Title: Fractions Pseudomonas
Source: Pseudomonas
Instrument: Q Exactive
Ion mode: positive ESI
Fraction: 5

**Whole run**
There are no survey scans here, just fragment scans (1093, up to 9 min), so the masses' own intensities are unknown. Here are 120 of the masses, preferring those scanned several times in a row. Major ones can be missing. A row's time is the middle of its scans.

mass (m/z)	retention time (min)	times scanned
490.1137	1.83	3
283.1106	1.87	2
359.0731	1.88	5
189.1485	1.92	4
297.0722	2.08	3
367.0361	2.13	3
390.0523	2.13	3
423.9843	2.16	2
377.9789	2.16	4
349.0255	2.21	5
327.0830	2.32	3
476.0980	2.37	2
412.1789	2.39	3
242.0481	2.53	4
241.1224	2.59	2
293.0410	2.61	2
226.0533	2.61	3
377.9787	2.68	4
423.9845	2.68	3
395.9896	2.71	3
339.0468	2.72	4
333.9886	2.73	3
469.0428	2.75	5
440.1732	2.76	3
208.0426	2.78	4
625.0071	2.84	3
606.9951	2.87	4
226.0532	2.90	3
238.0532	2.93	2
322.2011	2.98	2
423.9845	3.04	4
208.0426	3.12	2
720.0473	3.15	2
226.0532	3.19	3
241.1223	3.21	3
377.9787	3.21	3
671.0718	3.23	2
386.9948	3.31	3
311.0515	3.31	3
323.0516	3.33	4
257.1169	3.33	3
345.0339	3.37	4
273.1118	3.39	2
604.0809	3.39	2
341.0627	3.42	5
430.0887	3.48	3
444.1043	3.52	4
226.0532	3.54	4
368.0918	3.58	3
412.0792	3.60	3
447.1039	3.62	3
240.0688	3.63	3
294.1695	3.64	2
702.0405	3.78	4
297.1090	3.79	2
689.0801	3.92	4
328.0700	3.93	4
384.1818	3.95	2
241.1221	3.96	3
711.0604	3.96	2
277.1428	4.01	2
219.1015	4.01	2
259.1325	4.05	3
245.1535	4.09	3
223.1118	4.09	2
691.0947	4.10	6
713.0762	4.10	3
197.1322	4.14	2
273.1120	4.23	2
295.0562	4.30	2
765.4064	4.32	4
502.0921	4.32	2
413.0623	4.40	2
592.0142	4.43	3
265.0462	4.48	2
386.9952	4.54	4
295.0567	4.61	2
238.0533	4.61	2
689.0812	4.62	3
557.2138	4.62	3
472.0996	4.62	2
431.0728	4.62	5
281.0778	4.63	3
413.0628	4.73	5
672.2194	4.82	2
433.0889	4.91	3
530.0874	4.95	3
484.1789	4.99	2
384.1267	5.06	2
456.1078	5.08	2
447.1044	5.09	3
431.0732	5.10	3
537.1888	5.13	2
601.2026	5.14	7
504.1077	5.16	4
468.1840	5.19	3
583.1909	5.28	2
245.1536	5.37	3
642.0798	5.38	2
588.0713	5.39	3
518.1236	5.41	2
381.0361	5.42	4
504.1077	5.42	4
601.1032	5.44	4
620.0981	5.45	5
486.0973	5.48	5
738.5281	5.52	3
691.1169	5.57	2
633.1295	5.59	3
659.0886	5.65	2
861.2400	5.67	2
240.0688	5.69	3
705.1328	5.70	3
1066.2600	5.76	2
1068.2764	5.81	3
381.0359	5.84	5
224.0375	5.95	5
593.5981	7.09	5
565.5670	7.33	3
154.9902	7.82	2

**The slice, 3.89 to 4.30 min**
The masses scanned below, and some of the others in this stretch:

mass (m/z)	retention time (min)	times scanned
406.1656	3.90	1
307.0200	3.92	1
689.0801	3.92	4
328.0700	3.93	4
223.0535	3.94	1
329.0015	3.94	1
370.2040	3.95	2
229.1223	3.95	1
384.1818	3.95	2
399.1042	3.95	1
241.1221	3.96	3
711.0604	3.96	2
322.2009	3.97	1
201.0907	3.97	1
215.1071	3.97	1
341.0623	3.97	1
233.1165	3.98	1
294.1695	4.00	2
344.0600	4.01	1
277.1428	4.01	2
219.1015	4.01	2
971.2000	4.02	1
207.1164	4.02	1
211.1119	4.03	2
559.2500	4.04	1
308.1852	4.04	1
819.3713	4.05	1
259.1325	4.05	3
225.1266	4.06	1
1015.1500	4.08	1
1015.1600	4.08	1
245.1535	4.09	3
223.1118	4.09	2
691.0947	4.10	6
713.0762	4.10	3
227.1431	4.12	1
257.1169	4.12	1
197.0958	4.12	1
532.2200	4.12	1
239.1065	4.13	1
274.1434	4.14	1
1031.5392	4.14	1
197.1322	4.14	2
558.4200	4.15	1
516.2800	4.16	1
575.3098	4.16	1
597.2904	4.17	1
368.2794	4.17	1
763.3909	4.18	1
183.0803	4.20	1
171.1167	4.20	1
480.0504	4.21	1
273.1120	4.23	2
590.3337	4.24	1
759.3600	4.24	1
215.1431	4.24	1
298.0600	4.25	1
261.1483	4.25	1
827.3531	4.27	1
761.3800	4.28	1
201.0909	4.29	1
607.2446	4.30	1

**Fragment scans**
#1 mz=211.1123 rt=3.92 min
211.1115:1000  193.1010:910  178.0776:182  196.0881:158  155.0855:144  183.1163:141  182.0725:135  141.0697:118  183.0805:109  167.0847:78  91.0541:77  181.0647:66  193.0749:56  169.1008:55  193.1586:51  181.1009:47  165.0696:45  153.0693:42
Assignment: Composition C15H15O+; not identified further. Estimated probability 1.00.
Fragment ions: 91.0541 C7H7+; 141.0697 C11H9+ (C4H6O lost); 153.0693 C12H9+ (C3H6O lost); 155.0855 C12H11+ (C3H4O lost); 165.0696 C13H9+ (C2H6O lost); 167.0847 C13H11+ (C2H4O lost); 169.1008 C13H13+ (C2H2O lost); 178.0776 C14H10+•; 181.0647 C13H9O+ (C2H6 lost); 181.1009 C14H13+ (CH2O lost); 182.0725 C13H10O+•; 183.0805 C13H11O+ (C2H4 lost); 183.1163 C14H15+ (CO lost); 193.1010 C15H13+ (H2O lost); 196.0881 C14H12O+•; 211.1115 C15H15O+ precursor

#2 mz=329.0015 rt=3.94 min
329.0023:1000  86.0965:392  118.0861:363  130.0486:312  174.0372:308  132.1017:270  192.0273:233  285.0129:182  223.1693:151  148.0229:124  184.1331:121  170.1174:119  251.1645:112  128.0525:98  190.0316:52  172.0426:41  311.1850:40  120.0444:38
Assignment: Composition C13H10N2NaO3S2+; not identified further. This ion alone may not settle the call.

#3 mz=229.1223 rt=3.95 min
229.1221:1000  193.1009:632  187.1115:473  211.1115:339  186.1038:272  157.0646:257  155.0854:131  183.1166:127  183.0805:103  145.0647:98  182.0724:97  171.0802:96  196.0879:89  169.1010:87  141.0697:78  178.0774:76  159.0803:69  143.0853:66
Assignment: Composition C15H17O2+; not identified further. Estimated probability 1.00.
Fragment ions: 141.0697 C11H9+ (C4H8O2 lost); 143.0853 C11H11+ (C4H6O2 lost); 145.0647 C10H9O+ (C5H8O lost); 155.0854 C12H11+ (C3H6O2 lost); 157.0646 C11H9O+ (C4H8O lost); 159.0803 C11H11O+ (C4H6O lost); 169.1010 C13H13+ (C2H4O2 lost); 171.0802 C12H11O+ (C3H6O lost); 178.0774 C14H10+•; 182.0724 C13H10O+•; 183.0805 C13H11O+ (C2H6O lost); 183.1166 C14H15+ (CH2O2 lost); 186.1038 C13H14O+•; 187.1115 C13H15O+ (C2H2O lost); 193.1009 C15H13+ (2 H2O lost); 196.0879 C14H12O+•; 211.1115 C15H15O+ (H2O lost); 229.1221 C15H17O2+ precursor

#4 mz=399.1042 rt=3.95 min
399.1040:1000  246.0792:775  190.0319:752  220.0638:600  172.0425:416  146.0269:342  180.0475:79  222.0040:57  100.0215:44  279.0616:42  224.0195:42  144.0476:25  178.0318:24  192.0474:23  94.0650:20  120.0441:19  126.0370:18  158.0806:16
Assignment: Tentative formulas, best first: C17H23N2O5S2+ 0.61. Top candidate: [M+H]+ of C17H22N2O5S2. Under C17H23N2O5S2+: fragment formulas: 279.0616 C13H15N2OS2+, 246.0792 C10H16NO4S+, 224.0195 C10H10NOS2+, 222.0040 C10H8NOS2+, 220.0638 C8H14NO4S+, 190.0319 C10H8NOS+, 180.0475 C9H10NOS+, 172.0425 C7H10NO2S+, 146.0269 C5H8NO2S+, 100.0215 C4H6NS+. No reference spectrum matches.

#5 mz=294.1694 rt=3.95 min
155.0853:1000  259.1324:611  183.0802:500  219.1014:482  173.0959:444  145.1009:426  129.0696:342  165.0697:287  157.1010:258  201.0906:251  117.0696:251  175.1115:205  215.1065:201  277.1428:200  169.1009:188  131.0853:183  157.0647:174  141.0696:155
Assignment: Composition C16H24NO4+; not identified further. Estimated probability 0.99.
Fragment ions: 117.0696 C9H9+; 129.0696 C10H9+; 131.0853 C10H11+; 141.0696 C11H9+; 145.1009 C11H13+; 155.0853 C12H11+; 157.0647 C11H9O+; 157.1010 C12H13+; 165.0697 C13H9+; 169.1009 C13H13+; 173.0959 C12H13O+; 175.1115 C12H15O+; 183.0802 C13H11O+; 201.0906 C13H13O2+; 215.1065 C14H15O2+; 219.1014 C13H15O3+ (C3H9NO lost); 259.1324 C16H19O3+ (H2O + NH3 lost); 277.1428 C16H21O4+ (NH3 lost)

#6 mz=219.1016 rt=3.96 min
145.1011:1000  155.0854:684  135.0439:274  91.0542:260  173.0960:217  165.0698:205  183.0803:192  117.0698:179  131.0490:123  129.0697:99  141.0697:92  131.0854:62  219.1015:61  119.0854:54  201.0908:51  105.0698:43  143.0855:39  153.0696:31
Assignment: Composition C13H15O3+; not identified further. Estimated probability 1.00.
Fragment ions: 91.0542 C7H7+; 105.0698 C8H9+; 117.0698 C9H9+; 119.0854 C9H11+; 129.0697 C10H9+ (C3H6O3 lost); 131.0490 C9H7O+ (C4H8O2 lost); 131.0854 C10H11+ (C3H4O3 lost); 135.0439 C8H7O2+ (C5H8O lost); 141.0697 C11H9+ (C2H6O3 lost); 145.1011 C11H13+ (C2H2O3 lost); 155.0854 C12H11+ (CH2O2 + H2O lost); 165.0698 C13H9+ (3 H2O lost); 173.0960 C12H13O+ (CH2O2 lost); 183.0803 C13H11O+ (2 H2O lost); 201.0908 C13H13O2+ (H2O lost); 219.1015 C13H15O3+ precursor

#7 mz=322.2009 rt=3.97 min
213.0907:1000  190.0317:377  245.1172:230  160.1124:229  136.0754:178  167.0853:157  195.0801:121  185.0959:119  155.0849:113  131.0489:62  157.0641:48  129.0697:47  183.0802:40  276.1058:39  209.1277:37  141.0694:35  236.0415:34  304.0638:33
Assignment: Best ion formula, uncertain: C18H28NO4+. Much of the strong signal is not assigned to this ion.

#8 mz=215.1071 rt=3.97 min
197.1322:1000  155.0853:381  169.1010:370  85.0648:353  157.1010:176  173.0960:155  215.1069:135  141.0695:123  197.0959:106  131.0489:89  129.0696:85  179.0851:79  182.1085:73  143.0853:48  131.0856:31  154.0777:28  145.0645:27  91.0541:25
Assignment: Best ion formula, uncertain: C14H15O2+. Estimated probability 0.69.
Fragment ions: 85.0648 C5H9O+; 129.0696 C10H9+ (C4H6O2 lost); 131.0489 C9H7O+ (C5H8O lost); 141.0695 C11H9+ (C3H6O2 lost); 143.0853 C11H11+ (C3H4O2 lost); 155.0853 C12H11+ (C2H4O2 lost); 157.1010 C12H13+ (C2H2O2 lost); 169.1010 C13H13+ (CH2O2 lost); 173.0960 C12H13O+ (C2H2O lost); 179.0851 C14H11+ (2 H2O lost); 197.0959 C14H13O+ (H2O lost); 215.1069 C14H15O2+ precursor

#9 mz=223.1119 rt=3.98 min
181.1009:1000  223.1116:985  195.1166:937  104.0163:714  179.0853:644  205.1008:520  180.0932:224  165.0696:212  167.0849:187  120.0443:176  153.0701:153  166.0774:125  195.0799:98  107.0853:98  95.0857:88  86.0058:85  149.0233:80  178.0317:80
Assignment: Composition C16H15O+; not identified further. Estimated probability 1.00.
Fragment ions: 107.0853 C8H11+; 153.0701 C12H9+ (C4H6O lost); 165.0696 C13H9+ (C3H6O lost); 166.0774 C13H10+•; 167.0849 C13H11+ (C3H4O lost); 179.0853 C14H11+ (C2H4O lost); 180.0932 C14H12+•; 181.1009 C14H13+ (C2H2O lost); 195.0799 C14H11O+ (C2H4 lost); 195.1166 C15H15+ (CO lost); 205.1008 C16H13+ (H2O lost); 223.1116 C16H15O+ precursor

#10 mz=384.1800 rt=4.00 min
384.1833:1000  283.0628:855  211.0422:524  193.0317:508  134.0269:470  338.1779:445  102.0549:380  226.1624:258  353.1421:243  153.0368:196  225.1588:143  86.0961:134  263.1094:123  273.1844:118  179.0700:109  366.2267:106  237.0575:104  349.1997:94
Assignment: Low-mass fragments fit 102.0549 C4H8NO2+, 86.0961 C5H12N+. No formula scored well. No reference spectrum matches.

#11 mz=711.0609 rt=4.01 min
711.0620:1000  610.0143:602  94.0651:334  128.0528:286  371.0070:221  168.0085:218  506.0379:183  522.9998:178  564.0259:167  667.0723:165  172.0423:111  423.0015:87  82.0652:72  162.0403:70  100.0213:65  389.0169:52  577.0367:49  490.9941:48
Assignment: Losses from the precursor: CO2 to 667.0723. Low-mass fragments fit 94.0651 C6H8N+, 82.0652 C5H8N+. Tentative formulas, best first: C27H23N2O19S+ 0.23. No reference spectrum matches.

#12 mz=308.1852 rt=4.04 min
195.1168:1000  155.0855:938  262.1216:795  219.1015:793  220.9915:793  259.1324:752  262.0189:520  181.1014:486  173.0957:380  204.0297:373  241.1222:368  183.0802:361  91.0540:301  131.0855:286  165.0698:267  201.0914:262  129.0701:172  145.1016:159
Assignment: C17H26NO4+; most likely C17H22O4 as [M+NH4]+. No structure assigned. Estimated probability 0.76.
Fragment ions: 91.0540 C7H7+; 129.0701 C10H9+; 131.0855 C10H11+; 145.1016 C11H13+; 155.0855 C12H11+; 165.0698 C13H9+; 173.0957 C12H13O+; 181.1014 C14H13+; 195.1168 C15H15+; 219.1015 C13H15O3+ (C4H11NO lost); 241.1222 C16H17O2+; 259.1324 C16H19O3+

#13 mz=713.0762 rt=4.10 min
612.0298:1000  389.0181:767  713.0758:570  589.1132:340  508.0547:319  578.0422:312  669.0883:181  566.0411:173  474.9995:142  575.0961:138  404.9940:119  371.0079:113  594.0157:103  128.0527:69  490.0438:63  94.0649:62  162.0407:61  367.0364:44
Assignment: Losses from the precursor: CO2 to 669.0883. Low-mass fragments fit 94.0649 C6H8N+. Tentative formulas, best first: C27H25N2O19S+ 0.23. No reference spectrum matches.

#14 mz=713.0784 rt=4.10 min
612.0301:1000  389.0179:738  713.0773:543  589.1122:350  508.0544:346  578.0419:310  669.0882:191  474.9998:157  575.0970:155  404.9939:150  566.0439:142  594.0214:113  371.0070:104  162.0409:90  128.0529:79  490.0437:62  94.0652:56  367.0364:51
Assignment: Losses from the precursor: CO2 to 669.0882. Low-mass fragments fit 94.0652 C6H8N+. No formula scored well. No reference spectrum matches.

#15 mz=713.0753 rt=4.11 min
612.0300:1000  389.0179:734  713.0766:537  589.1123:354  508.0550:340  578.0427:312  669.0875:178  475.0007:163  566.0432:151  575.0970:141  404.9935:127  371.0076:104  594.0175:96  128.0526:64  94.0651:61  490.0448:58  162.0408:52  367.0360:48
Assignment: Losses from the precursor: CO2 to 669.0875. Low-mass fragments fit 94.0651 C6H8N+. No formula scored well. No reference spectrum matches.

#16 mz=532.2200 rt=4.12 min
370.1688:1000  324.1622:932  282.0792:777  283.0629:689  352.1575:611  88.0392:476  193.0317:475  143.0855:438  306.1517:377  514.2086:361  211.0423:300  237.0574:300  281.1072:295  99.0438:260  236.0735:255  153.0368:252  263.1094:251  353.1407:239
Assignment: C24H38NO10S+; most likely C24H37NO10S as [M+H]+. No structure assigned. Estimated probability 0.72.
Fragment ions: 88.0392 C3H6NO2+; 99.0438 C5H7O2+; 143.0855 C11H11+; 153.0368 C8H9OS+; 193.0317 C10H9O2S+; 211.0423 C10H11O3S+; 236.0735 C12H14NO2S+; 237.0574 C12H13O3S+; 263.1094 C15H19O2S+; 281.1072 C14H19NO3S+•; 282.0792 C13H16NO4S+; 283.0629 C13H15O5S+; 306.1517 C17H24NO2S+; 324.1622 C17H26NO3S+; 352.1575 C18H26NO4S+; 353.1407 C18H25O5S+; 370.1688 C18H28NO5S+; 514.2086 C24H36NO9S+ (H2O lost)

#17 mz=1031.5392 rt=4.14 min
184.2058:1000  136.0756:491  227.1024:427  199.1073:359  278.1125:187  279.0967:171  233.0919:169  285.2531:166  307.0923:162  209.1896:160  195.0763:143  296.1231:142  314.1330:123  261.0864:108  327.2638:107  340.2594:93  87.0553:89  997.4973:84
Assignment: [M+H]+ of C48H74N10O15; a weak lead is CCCCCCCCCCCC1CC(=O)NC(CC(=O)O)C(=O)NC(Cc2ccc(O)cc2)C(=O)NC(CC(N)=O)C(=O)N2CCCC2C(=O)NC(CCC(N)=O)C(=O)NC(CO)C(=O)NC(C(C)O)C(=O)N1 or something close to it. Estimated probability 0.51.
Fragment ions: 87.0553 C3H7N2O+; 136.0756 C8H10NO+; 184.2058 C12H26N+; 195.0763 C9H11N2O3+; 199.1073 C9H15N2O3+; 209.1896 C14H25O+; 227.1024 C10H15N2O4+; 233.0919 C12H13N2O3+; 261.0864 C13H13N2O4+; 278.1125 C13H16N3O4+; 279.0967 C13H15N2O5+; 285.2531 C16H33N2O2+; 296.1231 C13H18N3O5+; 327.2638 C18H35N2O3+; 340.2594 C18H34N3O3+; 997.4973 C47H69N10O14+

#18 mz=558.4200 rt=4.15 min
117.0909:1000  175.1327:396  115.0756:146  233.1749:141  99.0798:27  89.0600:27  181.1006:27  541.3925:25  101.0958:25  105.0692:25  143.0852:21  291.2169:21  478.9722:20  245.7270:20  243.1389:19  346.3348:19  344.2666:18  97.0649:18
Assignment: [M+NH4]+ of C27H56O10; best candidate, uncertain: PPG (9), CC(O)COC(C)COC(C)COC(C)COC(C)COC(C)COC(C)COC(C)COC(C)CO. Estimated probability 0.67.
Fragment ions: 115.0756 C6H11O2+; 117.0909 C6H13O2+; 175.1327 C9H19O3+; 233.1749 C12H25O4+
Possible structures for C27H56O10 [M+NH4]+ (probability): PPG (9), CC(O)COC(C)COC(C)COC(C)COC(C)COC(C)COC(C)COC(C)COC(C)CO (67%); not listed (33%)

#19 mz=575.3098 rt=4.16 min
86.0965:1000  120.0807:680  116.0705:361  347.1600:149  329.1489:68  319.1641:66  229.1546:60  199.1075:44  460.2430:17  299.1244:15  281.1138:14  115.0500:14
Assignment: Low-mass fragments fit 120.0807 C8H10N+, 116.0705 C5H10NO2+, 86.0965 C5H12N+. No formula scored well. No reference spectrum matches.

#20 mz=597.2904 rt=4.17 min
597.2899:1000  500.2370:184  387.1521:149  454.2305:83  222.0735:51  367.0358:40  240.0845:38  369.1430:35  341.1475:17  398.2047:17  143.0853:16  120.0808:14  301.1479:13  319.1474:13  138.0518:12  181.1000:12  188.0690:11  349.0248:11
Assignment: Low-mass fragments fit 143.0853 C11H11+, 120.0808 C8H10N+. No formula scored well. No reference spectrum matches.

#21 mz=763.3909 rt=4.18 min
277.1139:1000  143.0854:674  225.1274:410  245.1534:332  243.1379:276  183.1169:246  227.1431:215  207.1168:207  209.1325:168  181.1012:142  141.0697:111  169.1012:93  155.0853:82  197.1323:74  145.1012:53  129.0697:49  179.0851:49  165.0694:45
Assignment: Low-mass fragments fit 169.1012 C13H13+, 155.0853 C12H11+, 145.1012 C11H13+, 143.0854 C11H11+, 141.0697 C11H9+. No formula scored well. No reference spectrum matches.

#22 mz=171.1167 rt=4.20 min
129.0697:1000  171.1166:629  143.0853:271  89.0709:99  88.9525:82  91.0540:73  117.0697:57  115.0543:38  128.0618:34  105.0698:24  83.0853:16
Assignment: Composition C13H15+; not identified further. Estimated probability 0.99.
Fragment ions: 91.0540 C7H7+ (C6H8 lost); 117.0697 C9H9+ (C4H6 lost); 129.0697 C10H9+ (C3H6 lost); 143.0853 C11H11+ (C2H4 lost); 171.1166 C13H15+ precursor

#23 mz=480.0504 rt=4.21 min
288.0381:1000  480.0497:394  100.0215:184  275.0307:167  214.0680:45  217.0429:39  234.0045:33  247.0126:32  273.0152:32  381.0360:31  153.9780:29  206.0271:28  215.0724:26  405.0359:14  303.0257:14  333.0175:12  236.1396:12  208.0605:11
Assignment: No formula scored well. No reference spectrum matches.

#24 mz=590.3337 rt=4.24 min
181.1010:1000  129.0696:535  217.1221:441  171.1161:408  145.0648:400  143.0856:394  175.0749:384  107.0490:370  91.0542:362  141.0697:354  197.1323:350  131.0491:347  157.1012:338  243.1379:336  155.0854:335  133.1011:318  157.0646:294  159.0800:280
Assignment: C32H48NO9+; most likely C32H44O9 as [M+NH4]+. No structure assigned. Estimated probability 0.83.
Fragment ions: 91.0542 C7H7+; 107.0490 C7H7O+; 129.0696 C10H9+; 131.0491 C9H7O+; 133.1011 C10H13+; 141.0697 C11H9+; 143.0856 C11H11+; 145.0648 C10H9O+; 155.0854 C12H11+; 157.0646 C11H9O+; 157.1012 C12H13+; 159.0800 C11H11O+; 171.1161 C13H15+; 175.0749 C11H11O2+; 181.1010 C14H13+; 197.1323 C15H17+; 217.1221 C14H17O2+; 243.1379 C16H19O2+

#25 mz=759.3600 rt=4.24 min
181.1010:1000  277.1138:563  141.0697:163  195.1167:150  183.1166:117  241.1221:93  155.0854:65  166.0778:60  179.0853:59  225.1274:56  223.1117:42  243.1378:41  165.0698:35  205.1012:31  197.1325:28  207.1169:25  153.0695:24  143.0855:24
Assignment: Low-mass fragments fit 155.0854 C12H11+, 141.0697 C11H9+. No formula scored well. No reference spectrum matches.

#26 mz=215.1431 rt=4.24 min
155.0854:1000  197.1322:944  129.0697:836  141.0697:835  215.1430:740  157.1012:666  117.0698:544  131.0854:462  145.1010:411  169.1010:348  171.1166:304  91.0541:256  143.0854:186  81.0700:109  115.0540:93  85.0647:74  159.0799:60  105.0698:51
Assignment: Composition C15H19O+; not identified further. Estimated probability 1.00.
Fragment ions: 81.0700 C6H9+; 85.0647 C5H9O+; 91.0541 C7H7+; 105.0698 C8H9+; 115.0540 C9H7+; 117.0698 C9H9+ (C6H10O lost); 129.0697 C10H9+ (C5H10O lost); 131.0854 C10H11+ (C5H8O lost); 141.0697 C11H9+ (C4H10O lost); 143.0854 C11H11+ (C4H8O lost); 145.1010 C11H13+ (C4H6O lost); 155.0854 C12H11+ (C3H8O lost); 157.1012 C12H13+ (C3H6O lost); 159.0799 C11H11O+ (C4H8 lost); 169.1010 C13H13+ (C2H6O lost); 171.1166 C13H15+ (C2H4O lost); 197.1322 C15H17+ (H2O lost); 215.1430 C15H19O+ precursor

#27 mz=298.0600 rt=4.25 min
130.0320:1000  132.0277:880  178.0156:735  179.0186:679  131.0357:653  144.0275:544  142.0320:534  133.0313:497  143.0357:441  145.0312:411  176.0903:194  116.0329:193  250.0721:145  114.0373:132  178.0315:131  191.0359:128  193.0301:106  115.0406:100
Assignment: No formula scored well. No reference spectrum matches.

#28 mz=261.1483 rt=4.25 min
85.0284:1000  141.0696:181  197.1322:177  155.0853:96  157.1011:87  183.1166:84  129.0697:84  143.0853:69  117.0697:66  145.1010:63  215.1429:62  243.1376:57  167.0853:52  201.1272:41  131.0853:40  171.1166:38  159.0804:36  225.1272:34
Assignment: Composition C16H21O3+; not identified further. Estimated probability 1.00.
Fragment ions: 85.0284 C4H5O2+; 117.0697 C9H9+; 129.0697 C10H9+; 141.0696 C11H9+; 143.0853 C11H11+; 145.1010 C11H13+; 155.0853 C12H11+; 157.1011 C12H13+; 167.0853 C13H11+; 183.1166 C14H15+ (C2H6O3 lost); 197.1322 C15H17+ (CH2O2 + H2O lost); 201.1272 C14H17O+ (C2H4O2 lost); 215.1429 C15H19O+ (CH2O2 lost); 243.1376 C16H19O2+ (H2O lost)

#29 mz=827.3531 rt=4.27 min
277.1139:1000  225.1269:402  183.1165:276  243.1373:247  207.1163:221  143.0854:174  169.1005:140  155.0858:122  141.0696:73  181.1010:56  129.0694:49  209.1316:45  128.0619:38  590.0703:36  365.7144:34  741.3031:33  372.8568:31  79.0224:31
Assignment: Low-mass fragments fit 169.1005 C13H13+, 155.0858 C12H11+, 143.0854 C11H11+, 141.0696 C11H9+. No formula scored well. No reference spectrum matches.

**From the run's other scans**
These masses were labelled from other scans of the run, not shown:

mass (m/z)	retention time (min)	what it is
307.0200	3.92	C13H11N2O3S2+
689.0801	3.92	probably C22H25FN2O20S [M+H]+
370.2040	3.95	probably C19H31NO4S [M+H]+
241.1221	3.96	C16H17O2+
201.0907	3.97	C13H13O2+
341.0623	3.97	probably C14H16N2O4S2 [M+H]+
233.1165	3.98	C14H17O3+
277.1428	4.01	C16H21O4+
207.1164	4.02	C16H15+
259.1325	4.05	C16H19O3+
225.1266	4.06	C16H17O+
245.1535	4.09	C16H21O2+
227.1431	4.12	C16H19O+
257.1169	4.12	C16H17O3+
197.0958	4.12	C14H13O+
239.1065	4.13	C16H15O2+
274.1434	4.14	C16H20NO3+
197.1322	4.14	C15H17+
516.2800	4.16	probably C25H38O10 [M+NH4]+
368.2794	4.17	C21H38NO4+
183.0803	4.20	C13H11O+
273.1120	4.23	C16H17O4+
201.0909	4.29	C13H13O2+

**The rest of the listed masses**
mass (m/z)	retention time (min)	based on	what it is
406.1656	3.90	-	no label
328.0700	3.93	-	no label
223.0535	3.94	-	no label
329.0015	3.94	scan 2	probably C13H10N2NaO3S2+
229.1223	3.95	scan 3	C15H17O2+
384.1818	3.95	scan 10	no label
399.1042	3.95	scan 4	no label
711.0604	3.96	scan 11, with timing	probably [M+Na]+ of the molecule that gives 689.0801 (C22H25FN2O20S)
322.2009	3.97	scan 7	tentatively C18H28NO4+ (the spectrum may be mixed)
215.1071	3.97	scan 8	tentatively C14H15O2+
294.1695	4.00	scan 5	C16H24NO4+
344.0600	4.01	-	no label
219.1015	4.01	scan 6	C13H15O3+
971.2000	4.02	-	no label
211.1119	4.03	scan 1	C15H15O+
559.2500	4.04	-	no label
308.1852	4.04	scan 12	probably C17H22O4 [M+NH4]+
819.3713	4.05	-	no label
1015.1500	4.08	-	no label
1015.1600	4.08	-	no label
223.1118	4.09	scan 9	C16H15O+
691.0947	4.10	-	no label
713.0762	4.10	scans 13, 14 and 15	no label
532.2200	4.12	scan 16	probably C24H37NO10S [M+H]+
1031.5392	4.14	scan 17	tentatively CCCCCCCCCCCC1CC(=O)NC(CC(=O)O)C(=O)NC(Cc2ccc(O)cc2)C(=O)NC(CC(N)=O)C(=O)N2CCCC2C(=O)NC(CCC(N)=O)C(=O)NC(CO)C(=O)NC(C(C)O)C(=O)N1 or an isomer, C48H74N10O15 [M+H]+
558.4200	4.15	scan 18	tentatively PPG (9), C27H56O10 [M+NH4]+, usually a lab contaminant
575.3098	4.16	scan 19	no label
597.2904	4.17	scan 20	no label
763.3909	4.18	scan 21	no label
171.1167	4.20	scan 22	C13H15+
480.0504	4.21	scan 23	no label
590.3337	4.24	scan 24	probably C32H44O9 [M+NH4]+
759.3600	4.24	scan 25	no label
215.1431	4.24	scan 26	C15H19O+
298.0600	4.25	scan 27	no label
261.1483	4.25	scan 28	C16H21O3+
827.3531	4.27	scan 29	no label
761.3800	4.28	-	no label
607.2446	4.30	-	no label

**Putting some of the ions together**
- At 3.92 min, 2 masses probably come from one molecule, C22H25FN2O20S: 689.0801 [M+H]+ and 711.0604 [M+Na]+.